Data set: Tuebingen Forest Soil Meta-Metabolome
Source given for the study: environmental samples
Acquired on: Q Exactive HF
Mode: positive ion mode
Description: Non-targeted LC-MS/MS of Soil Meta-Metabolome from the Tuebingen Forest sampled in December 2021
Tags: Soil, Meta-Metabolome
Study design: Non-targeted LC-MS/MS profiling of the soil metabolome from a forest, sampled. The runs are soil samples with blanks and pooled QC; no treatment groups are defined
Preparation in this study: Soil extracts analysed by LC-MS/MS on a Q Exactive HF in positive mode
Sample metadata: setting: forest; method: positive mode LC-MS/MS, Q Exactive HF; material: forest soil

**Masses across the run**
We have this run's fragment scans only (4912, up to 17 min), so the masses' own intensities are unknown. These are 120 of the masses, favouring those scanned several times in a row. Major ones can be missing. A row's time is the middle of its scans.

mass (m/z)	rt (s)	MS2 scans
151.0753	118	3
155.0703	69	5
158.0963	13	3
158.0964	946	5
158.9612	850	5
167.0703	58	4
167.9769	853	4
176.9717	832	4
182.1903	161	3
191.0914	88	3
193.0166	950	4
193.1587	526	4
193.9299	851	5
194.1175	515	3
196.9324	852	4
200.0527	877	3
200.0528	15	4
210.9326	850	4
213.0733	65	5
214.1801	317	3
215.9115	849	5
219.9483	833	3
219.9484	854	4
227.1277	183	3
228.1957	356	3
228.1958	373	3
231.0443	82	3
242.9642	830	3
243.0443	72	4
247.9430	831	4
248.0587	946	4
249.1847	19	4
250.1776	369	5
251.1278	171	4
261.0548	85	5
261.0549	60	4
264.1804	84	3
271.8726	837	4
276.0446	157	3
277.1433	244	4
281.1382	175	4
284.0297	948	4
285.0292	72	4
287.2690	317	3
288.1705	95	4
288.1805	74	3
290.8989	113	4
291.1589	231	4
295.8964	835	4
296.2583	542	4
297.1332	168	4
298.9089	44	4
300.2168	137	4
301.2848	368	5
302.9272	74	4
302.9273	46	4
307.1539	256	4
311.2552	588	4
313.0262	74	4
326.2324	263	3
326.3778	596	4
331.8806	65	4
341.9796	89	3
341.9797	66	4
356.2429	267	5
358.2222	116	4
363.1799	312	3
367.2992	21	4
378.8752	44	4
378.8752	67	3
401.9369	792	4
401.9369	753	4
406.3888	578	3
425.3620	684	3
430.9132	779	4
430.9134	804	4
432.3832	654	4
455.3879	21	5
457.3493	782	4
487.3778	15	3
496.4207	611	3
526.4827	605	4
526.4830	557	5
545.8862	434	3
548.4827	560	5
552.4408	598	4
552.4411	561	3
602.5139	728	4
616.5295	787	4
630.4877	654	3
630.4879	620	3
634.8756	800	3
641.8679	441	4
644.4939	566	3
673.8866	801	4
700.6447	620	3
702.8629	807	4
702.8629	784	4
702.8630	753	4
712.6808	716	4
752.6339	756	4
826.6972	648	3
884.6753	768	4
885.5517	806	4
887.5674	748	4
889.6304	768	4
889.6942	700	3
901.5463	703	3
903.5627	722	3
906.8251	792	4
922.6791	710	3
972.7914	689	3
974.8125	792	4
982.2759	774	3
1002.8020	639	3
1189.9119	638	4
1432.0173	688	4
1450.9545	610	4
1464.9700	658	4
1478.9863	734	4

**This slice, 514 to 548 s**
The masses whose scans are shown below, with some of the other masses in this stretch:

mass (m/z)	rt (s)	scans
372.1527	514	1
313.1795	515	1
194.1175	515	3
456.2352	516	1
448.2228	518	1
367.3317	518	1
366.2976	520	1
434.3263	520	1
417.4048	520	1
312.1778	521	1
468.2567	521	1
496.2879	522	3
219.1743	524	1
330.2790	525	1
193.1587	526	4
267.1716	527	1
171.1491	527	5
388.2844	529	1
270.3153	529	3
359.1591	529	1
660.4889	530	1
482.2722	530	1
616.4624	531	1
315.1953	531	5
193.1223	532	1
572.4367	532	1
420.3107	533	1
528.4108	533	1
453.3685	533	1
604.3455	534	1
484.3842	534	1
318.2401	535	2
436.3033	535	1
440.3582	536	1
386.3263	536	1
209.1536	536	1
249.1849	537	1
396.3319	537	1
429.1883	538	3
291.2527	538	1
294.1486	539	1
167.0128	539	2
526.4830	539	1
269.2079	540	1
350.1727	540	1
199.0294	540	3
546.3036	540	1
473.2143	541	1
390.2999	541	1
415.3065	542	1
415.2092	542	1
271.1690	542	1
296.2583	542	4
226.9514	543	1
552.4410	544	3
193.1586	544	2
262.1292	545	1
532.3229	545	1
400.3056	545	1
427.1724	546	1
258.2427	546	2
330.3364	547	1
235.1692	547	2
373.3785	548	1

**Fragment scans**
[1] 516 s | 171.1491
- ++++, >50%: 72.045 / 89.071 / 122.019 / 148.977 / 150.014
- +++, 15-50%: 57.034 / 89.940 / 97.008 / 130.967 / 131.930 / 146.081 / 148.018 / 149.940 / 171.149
The ion is C9H19N2O+. A better scan would help confirm this. Much of the strong signal is not assigned to this ion.

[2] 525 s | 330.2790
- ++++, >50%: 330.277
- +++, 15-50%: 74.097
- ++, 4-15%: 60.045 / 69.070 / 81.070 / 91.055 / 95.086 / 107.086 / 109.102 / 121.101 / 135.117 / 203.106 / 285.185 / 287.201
Candidate ion formulas, none certain: C22H36NO+, score 0.76. If C22H36NO+: assigned product ions: 135.117 C10H15+, 109.102 C8H13+, 107.086 C8H11+, 95.086 C7H11+, 91.055 C7H7+, 81.070 C6H9+, 74.097 C4H12N+, 69.070 C5H9+, 60.045 C2H6NO+. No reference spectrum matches.

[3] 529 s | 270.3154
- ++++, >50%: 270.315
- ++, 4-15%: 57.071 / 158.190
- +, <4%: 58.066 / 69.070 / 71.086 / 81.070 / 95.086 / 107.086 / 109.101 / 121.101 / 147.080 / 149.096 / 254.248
The ion is C18H40N+.
Peak formulas, by exact mass:
270.315 C18H40N+ precursor
158.190 C10H24N+
71.086 C5H11+
69.070 C5H9+
58.066 C3H8N+
57.071 C4H9+

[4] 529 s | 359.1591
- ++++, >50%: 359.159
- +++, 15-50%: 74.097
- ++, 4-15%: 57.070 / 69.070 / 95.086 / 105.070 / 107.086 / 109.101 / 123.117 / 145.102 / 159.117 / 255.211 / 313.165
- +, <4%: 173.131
Low-mass fragments fit 159.117 C12H15+, 145.102 C11H13+, 123.117 C9H15+, 109.101 C8H13+, 107.086 C8H11+, 105.070 C8H9+, 95.086 C7H11+, 74.097 C4H12N+, 69.070 C5H9+, 57.070 C4H9+. Candidate ion formulas, none certain: C19H23N2O5+, score 0.26. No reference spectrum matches.

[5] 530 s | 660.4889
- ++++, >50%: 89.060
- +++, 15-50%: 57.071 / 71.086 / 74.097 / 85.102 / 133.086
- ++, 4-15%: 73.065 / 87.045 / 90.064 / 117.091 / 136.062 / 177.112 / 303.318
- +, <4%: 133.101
The ion is C32H70NO12+. Likely class: Organooxygen compounds.
Peak formulas, by exact mass:
177.112 C8H17O4+
117.091 C6H13O2+
89.060 C4H9O2+
87.045 C4H7O2+
85.102 C6H13+
73.065 C4H9O+
71.086 C5H11+
57.071 C4H9+

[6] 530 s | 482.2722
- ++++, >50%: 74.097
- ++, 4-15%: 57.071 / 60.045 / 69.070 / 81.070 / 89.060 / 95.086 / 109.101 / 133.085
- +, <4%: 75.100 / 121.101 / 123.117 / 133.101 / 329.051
Low-mass fragments fit 109.101 C8H13+, 95.086 C7H11+, 89.060 C4H9O2+, 81.070 C6H9+, 74.097 C4H12N+, 69.070 C5H9+, 60.045 C2H6NO+. Candidate ion formulas, none certain: C23H41NNaO8+, score 0.30; C29H40NO3S+, score 0.26. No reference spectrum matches.

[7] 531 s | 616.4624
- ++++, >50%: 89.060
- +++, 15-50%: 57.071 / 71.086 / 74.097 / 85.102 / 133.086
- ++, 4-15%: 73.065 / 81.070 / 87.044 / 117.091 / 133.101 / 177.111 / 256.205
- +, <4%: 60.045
The ion is C30H66NO11+. Likely class: Organooxygen compounds.
Peak formulas, by exact mass:
117.091 C6H13O2+
89.060 C4H9O2+
87.044 C4H7O2+
85.102 C6H13+
81.070 C6H9+
73.065 C4H9O+
71.086 C5H11+
57.071 C4H9+

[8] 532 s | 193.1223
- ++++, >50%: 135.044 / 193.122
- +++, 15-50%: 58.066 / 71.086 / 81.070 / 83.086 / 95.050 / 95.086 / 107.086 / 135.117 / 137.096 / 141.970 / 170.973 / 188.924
Ion C12H17O2+, likely [M+H]+ of C12H16O2; structure open.
Ranked candidates for C12H16O2 [M+H]+:
8% 5-(2,2-dimethylpropyl)-1,3-benzodioxole, CC(C)(C)Cc1ccc2c(c1)OCO2
3% 5-(3-methylbutyl)-1,3-benzodioxole, CC(C)CCc1ccc2c(c1)OCO2
89% not listed
Peak formulas, by exact mass:
193.122 C12H17O2+ precursor
137.096 C9H13O+ (loss of C3H4O)
135.117 C10H15+ (loss of C2H2O2)
135.044 C8H7O2+ (loss of C4H10)
107.086 C8H11+ (loss of C4H6O2)
95.086 C7H11+ (loss of C5H6O2)
95.050 C6H7O+ (loss of C6H10O)
83.086 C6H11+
81.070 C6H9+
71.086 C5H11+

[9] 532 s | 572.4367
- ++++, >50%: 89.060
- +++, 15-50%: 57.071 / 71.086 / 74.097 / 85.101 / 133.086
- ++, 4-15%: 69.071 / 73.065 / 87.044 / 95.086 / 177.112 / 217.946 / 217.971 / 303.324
The ion is C28H62NO10+.
Peak formulas, by exact mass:
177.112 C8H17O4+
95.086 C7H11+
89.060 C4H9O2+
87.044 C4H7O2+
85.101 C6H13+
73.065 C4H9O+
71.086 C5H11+
69.071 C5H9+
57.071 C4H9+

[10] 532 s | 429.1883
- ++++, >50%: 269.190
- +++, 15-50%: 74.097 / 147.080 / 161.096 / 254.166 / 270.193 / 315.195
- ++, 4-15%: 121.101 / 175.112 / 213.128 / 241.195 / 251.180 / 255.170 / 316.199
Low-mass fragments fit 161.096 C11H13O+, 147.080 C10H11O+, 74.097 C4H12N+. No formula scored well. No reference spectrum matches.

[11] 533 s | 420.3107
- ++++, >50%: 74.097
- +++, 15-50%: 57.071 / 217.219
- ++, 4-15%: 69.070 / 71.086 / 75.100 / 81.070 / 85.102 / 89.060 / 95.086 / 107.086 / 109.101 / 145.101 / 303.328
The ion is C25H42NO4+.
Peak formulas, by exact mass:
145.101 C11H13+
109.101 C8H13+
107.086 C8H11+
95.086 C7H11+
85.102 C6H13+
81.070 C6H9+
74.097 C4H12N+
71.086 C5H11+
69.070 C5H9+
57.071 C4H9+

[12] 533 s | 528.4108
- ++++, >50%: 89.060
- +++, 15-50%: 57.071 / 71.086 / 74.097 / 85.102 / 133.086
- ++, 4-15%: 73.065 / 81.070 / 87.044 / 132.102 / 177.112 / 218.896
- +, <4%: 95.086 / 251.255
The ion is C26H58NO9+. Likely class: Organooxygen compounds.
Peak formulas, by exact mass:
177.112 C8H17O4+
89.060 C4H9O2+
87.044 C4H7O2+
85.102 C6H13+
81.070 C6H9+
73.065 C4H9O+
71.086 C5H11+
57.071 C4H9+

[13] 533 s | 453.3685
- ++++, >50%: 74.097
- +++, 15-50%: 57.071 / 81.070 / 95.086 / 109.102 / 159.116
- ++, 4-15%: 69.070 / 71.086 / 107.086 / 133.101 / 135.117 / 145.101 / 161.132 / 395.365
Candidate ion formulas, none certain: C26H49N2O4+, score 0.54. If right, neutral C26H48N2O4, [M+H]+. If C26H49N2O4+: peaks explained: 161.132 C12H17+, 159.116 C12H15+, 145.101 C11H13+, 135.117 C10H15+, 109.102 C8H13+, 107.086 C8H11+, 95.086 C7H11+, 81.070 C6H9+, 74.097 C4H12N+, 71.086 C5H11+, 69.070 C5H9+, 57.071 C4H9+. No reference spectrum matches.

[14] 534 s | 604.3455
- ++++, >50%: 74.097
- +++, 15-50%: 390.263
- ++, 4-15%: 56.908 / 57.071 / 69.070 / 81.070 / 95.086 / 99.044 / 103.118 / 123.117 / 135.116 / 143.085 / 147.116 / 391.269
Low-mass fragments fit 143.085 C11H11+, 123.117 C9H15+, 95.086 C7H11+, 81.070 C6H9+, 74.097 C4H12N+, 69.070 C5H9+. Candidate ion formulas, none certain: C31H51NNaO9+, score 0.46. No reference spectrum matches.

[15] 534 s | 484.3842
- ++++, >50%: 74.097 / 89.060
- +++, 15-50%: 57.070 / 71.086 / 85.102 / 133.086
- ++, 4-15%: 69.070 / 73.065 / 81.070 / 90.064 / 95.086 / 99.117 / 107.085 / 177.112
The ion is C24H54NO8+. Likely class: Organooxygen compounds.
Peak formulas, by exact mass:
177.112 C8H17O4+
107.085 C8H11+
99.117 C7H15+
95.086 C7H11+
89.060 C4H9O2+
85.102 C6H13+
81.070 C6H9+
73.065 C4H9O+
71.086 C5H11+
69.070 C5H9+
57.070 C4H9+

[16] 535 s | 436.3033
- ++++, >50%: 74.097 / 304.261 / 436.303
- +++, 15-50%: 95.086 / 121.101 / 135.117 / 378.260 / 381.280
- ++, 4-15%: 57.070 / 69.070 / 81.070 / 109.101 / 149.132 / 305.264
Losses from the precursor: C5H8O4 to 304.261. Low-mass fragments fit 109.101 C8H13+, 95.086 C7H11+, 81.070 C6H9+, 74.097 C4H12N+, 69.070 C5H9+, 57.070 C4H9+. No formula scored well. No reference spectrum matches.

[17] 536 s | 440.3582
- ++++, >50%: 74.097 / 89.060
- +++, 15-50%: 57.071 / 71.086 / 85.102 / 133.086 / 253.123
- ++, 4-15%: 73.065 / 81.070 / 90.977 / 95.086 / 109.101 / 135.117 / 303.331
The ion is C22H50NO7+. Likely class: Organooxygen compounds. A better scan would help confirm this.
Peak formulas, by exact mass:
135.117 C10H15+
109.101 C8H13+
95.086 C7H11+
89.060 C4H9O2+
85.102 C6H13+
81.070 C6H9+
73.065 C4H9O+
71.086 C5H11+
57.071 C4H9+

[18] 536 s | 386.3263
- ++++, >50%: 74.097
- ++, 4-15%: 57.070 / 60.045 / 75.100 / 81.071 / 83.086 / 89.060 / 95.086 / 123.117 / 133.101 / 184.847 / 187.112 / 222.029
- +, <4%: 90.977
Best ion formula, uncertain: C22H44NO4+.
Peak formulas, by exact mass:
187.112 C13H15O+
123.117 C9H15+
95.086 C7H11+
83.086 C6H11+
81.071 C6H9+
74.097 C4H12N+
60.045 C2H6NO+
57.070 C4H9+

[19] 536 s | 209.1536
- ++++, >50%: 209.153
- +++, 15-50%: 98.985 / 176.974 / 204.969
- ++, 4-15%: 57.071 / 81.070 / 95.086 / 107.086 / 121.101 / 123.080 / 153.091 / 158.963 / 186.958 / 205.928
Best ion formula, uncertain: C13H21O2+.

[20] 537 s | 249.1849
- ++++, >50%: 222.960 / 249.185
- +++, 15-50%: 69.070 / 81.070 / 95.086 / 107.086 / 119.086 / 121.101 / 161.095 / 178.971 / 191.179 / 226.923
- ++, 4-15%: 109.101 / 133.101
The ion is C16H25O2+.
Peak formulas, by exact mass:
249.185 C16H25O2+ precursor
191.179 C14H23+ (loss of C2H2O2)
119.086 C9H11+
109.101 C8H13+
107.086 C8H11+
95.086 C7H11+
81.070 C6H9+
69.070 C5H9+

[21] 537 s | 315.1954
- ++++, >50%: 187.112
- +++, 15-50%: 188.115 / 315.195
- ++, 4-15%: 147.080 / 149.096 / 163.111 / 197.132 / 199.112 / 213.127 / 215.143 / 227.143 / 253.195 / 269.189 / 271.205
Likely CC(C)c1ccc2c(c1)C(=O)CC1C(C)(C(=O)O)CCCC21C or a close isomer (C20H26O3, [M+H]+). Likely class: Prenol lipids.
Ranked candidates for C20H26O3 [M+H]+:
26% CC(C)c1ccc2c(c1)C(=O)CC1C(C)(C(=O)O)CCCC21C
4% 12-Oxograndiflorenic acid, C=C1CC23CCC4C(C)(C(=O)O)CCCC4(C)C2=CC(=O)C1C3
4% CC(C)c1ccc2c(c1)C(=O)CC1C(C)(OC=O)CCCC21C
3% CC(C)c1ccc2c(c1)C(=O)CC1(C)C(C(=O)O)CCCC21C
63% not listed
Peak formulas, by exact mass:
315.195 C20H27O3+ precursor
253.195 C19H25+ (loss of CH2O3)
227.143 C16H19O+ (loss of C4H8O2)
215.143 C15H19O+
213.127 C15H17O+
199.112 C14H15O+
197.132 C15H17+
187.112 C13H15O+
163.111 C11H15O+
149.096 C10H13O+
147.080 C10H11O+

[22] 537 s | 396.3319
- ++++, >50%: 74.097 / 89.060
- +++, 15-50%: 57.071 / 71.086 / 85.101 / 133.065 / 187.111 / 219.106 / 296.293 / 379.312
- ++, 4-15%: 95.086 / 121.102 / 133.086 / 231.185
The ion is C20H46NO6+. Likely class: Organooxygen compounds.
Peak formulas, by exact mass:
133.065 C9H9O+
95.086 C7H11+
89.060 C4H9O2+
85.101 C6H13+
71.086 C5H11+
57.071 C4H9+

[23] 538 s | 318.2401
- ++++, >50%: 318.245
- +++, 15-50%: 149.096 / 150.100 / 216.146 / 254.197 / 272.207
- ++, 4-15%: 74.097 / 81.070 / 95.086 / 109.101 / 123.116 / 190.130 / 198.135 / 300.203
Low-mass fragments fit 109.101 C8H13+, 95.086 C7H11+, 81.070 C6H9+, 74.097 C4H12N+. No formula scored well. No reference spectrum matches.

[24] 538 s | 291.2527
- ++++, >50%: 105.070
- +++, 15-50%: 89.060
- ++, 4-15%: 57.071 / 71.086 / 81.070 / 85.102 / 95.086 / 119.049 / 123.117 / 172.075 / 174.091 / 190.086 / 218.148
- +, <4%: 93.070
Best ion formula, uncertain: C16H35O4+.
Ranked candidates for C16H34O4 [M+H]+:
10% 4-(1-hydroxyoctan-4-ylperoxy)octan-1-ol, CCCCC(CCCO)OOC(CCCC)CCCO
4% 2-[2-(2-decoxyethoxy)ethoxy]ethanol, CCCCCCCCCCOCCOCCOCCO
3% CCC(CC)(COC)C(OC)C(OC)C(C)(C)COC
83% not listed
Peak formulas, by exact mass:
123.117 C9H15+
105.070 C8H9+
95.086 C7H11+
85.102 C6H13+
81.070 C6H9+
71.086 C5H11+
57.071 C4H9+

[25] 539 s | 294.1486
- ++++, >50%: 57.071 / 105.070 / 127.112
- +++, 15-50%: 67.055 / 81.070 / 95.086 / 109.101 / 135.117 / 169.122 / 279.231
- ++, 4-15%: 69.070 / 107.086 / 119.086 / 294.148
Best ion formula, uncertain: C19H20NO2+.
Peak formulas, by exact mass:
294.148 C19H20NO2+ precursor
135.117 C10H15+
119.086 C9H11+
109.101 C8H13+
107.086 C8H11+
105.070 C8H9+
95.086 C7H11+
81.070 C6H9+
69.070 C5H9+
67.055 C5H7+
57.071 C4H9+

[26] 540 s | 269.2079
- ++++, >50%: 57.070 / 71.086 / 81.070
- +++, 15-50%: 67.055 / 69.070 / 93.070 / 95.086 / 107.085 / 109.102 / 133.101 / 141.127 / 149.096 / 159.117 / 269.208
Low-mass fragments fit 69.070 C5H9+, 67.055 C5H7+, 57.070 C4H9+. No formula scored well. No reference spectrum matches.

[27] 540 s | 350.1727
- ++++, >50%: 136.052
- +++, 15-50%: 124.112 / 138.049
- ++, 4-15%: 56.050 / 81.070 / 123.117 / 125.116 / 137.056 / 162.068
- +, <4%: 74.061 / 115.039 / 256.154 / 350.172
Low-mass fragments fit 124.112 C8H14N+, 123.117 C9H15+, 81.070 C6H9+. No formula scored well. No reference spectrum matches.

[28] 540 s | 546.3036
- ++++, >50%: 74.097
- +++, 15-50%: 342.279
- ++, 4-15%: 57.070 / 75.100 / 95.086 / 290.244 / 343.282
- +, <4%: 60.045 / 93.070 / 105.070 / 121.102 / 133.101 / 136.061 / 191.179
Low-mass fragments fit 74.097 C4H12N+, 57.070 C4H9+. Candidate ion formulas, none certain: C28H45NNaO8+, score 0.18. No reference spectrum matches.

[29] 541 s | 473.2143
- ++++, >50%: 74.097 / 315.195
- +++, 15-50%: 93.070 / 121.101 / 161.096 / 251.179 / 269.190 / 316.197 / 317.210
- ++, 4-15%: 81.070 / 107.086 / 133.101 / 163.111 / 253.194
Low-mass fragments fit 161.096 C11H13O+, 107.086 C8H11+, 93.070 C7H9+, 81.070 C6H9+, 74.097 C4H12N+. No formula scored well. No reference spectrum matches.

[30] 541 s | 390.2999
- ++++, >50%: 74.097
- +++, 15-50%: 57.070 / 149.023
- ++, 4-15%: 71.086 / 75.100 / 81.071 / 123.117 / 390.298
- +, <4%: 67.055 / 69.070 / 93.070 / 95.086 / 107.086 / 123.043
The ion is C24H40NO3+.
Peak formulas, by exact mass:
390.298 C24H40NO3+ precursor
149.023 C8H5O3+
123.117 C9H15+
81.071 C6H9+
74.097 C4H12N+
71.086 C5H11+
57.070 C4H9+

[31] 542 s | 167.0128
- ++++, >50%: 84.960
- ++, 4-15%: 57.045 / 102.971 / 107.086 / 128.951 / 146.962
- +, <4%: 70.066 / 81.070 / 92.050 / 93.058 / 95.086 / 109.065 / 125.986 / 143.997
Likely calcium adduct ion: CaC5H7N2O2+. A better scan would help confirm this.

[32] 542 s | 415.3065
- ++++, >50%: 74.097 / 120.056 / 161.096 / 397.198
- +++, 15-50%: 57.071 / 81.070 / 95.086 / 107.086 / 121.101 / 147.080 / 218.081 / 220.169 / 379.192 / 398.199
Low-mass fragments fit 161.096 C11H13O+, 120.056 C6H6N3+, 107.086 C8H11+, 95.086 C7H11+, 81.070 C6H9+, 74.097 C4H12N+. No formula scored well. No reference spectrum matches.

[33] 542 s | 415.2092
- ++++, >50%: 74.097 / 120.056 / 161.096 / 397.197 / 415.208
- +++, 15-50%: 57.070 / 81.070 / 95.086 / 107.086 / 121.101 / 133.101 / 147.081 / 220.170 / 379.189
Ion C22H32NaO6+, likely [M+Na]+ of C22H32O6; structure open.
Peak formulas, by exact mass:
415.208 C22H32NaO6+ precursor
161.096 C11H13O+
147.081 C10H11O+
107.086 C8H11+
95.086 C7H11+
81.070 C6H9+
57.070 C4H9+

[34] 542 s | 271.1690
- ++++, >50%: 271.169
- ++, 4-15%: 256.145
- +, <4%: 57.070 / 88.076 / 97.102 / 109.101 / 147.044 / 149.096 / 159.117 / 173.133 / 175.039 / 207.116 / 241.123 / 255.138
Low-mass fragments fit 173.133 C13H17+, 159.117 C12H15+, 149.096 C10H13O+, 109.101 C8H13+, 97.102 C7H13+, 57.070 C4H9+. No formula scored well. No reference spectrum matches.

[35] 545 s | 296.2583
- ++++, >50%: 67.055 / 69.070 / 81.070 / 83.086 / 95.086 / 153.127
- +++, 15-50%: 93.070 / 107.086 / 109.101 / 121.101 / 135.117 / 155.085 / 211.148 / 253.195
The ion is C18H34NO2+.
Peak formulas, by exact mass:
153.127 C10H17O+
135.117 C10H15+
109.101 C8H13+
107.086 C8H11+
95.086 C7H11+
93.070 C7H9+
83.086 C6H11+
81.070 C6H9+
69.070 C5H9+
67.055 C5H7+

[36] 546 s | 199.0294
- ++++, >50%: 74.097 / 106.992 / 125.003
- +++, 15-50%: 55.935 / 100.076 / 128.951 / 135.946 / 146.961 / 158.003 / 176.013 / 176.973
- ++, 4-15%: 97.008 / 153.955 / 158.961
No formula scored well. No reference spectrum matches.

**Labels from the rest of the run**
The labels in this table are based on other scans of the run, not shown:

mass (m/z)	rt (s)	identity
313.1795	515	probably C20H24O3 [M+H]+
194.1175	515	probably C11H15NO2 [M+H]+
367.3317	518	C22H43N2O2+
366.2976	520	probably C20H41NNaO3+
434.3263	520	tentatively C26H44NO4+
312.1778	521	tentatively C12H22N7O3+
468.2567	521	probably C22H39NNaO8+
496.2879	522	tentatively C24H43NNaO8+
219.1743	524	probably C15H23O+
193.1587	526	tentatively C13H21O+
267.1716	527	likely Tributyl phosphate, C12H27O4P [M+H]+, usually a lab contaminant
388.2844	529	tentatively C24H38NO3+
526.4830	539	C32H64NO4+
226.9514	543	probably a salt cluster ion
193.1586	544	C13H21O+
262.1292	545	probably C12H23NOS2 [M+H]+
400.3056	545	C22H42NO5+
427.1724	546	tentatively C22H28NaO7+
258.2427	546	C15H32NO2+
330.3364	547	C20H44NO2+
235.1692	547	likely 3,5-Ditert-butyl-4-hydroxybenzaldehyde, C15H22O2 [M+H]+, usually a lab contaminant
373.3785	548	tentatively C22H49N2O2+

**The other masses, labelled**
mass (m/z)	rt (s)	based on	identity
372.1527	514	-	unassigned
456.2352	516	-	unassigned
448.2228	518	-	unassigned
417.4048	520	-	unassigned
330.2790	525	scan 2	unassigned
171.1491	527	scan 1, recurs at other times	probably C9H19N2O+ (the spectrum may be mixed) (perhaps background, or a peak's tail)
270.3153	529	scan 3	C18H40N+
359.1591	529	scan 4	unassigned
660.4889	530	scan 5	C32H70NO12+, in a PEG-type series, so probably a contaminant
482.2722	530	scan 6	unassigned
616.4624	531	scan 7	C30H66NO11+, in a PEG-type series, so probably a contaminant
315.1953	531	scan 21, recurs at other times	likely CC(C)c1ccc2c(c1)C(=O)CC1C(C)(C(=O)O)CCCC21C or an isomer, C20H26O3 [M+H]+ (perhaps background, or a peak's tail)
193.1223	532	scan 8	probably C12H16O2 [M+H]+
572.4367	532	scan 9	C28H62NO10+, in a PEG-type series, so probably a contaminant
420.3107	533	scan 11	C25H42NO4+
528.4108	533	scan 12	C26H58NO9+, in a PEG-type series, so probably a contaminant
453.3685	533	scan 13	unassigned
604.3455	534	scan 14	unassigned
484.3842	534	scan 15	C24H54NO8+, in a PEG-type series, so probably a contaminant
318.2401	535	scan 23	unassigned
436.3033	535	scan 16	unassigned
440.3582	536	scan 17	probably C22H50NO7+, in a PEG-type series, so probably a contaminant
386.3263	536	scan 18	tentatively C22H44NO4+
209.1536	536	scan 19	tentatively C13H21O2+
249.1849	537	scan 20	C16H25O2+
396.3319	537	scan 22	C20H46NO6+, in a PEG-type series, so probably a contaminant
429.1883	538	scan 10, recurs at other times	unassigned (perhaps background, or a peak's tail)
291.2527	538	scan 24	tentatively C16H35O4+
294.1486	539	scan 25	tentatively C19H20NO2+
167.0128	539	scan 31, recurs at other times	probably a calcium adduct ion (perhaps background, or a peak's tail)
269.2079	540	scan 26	unassigned
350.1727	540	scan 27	unassigned
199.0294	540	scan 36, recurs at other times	unassigned (perhaps background, or a peak's tail)
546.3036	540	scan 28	unassigned
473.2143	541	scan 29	unassigned
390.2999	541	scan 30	C24H40NO3+
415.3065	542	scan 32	unassigned
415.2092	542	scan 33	probably C22H32O6 [M+Na]+
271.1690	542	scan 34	unassigned
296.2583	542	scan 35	C18H34NO2+
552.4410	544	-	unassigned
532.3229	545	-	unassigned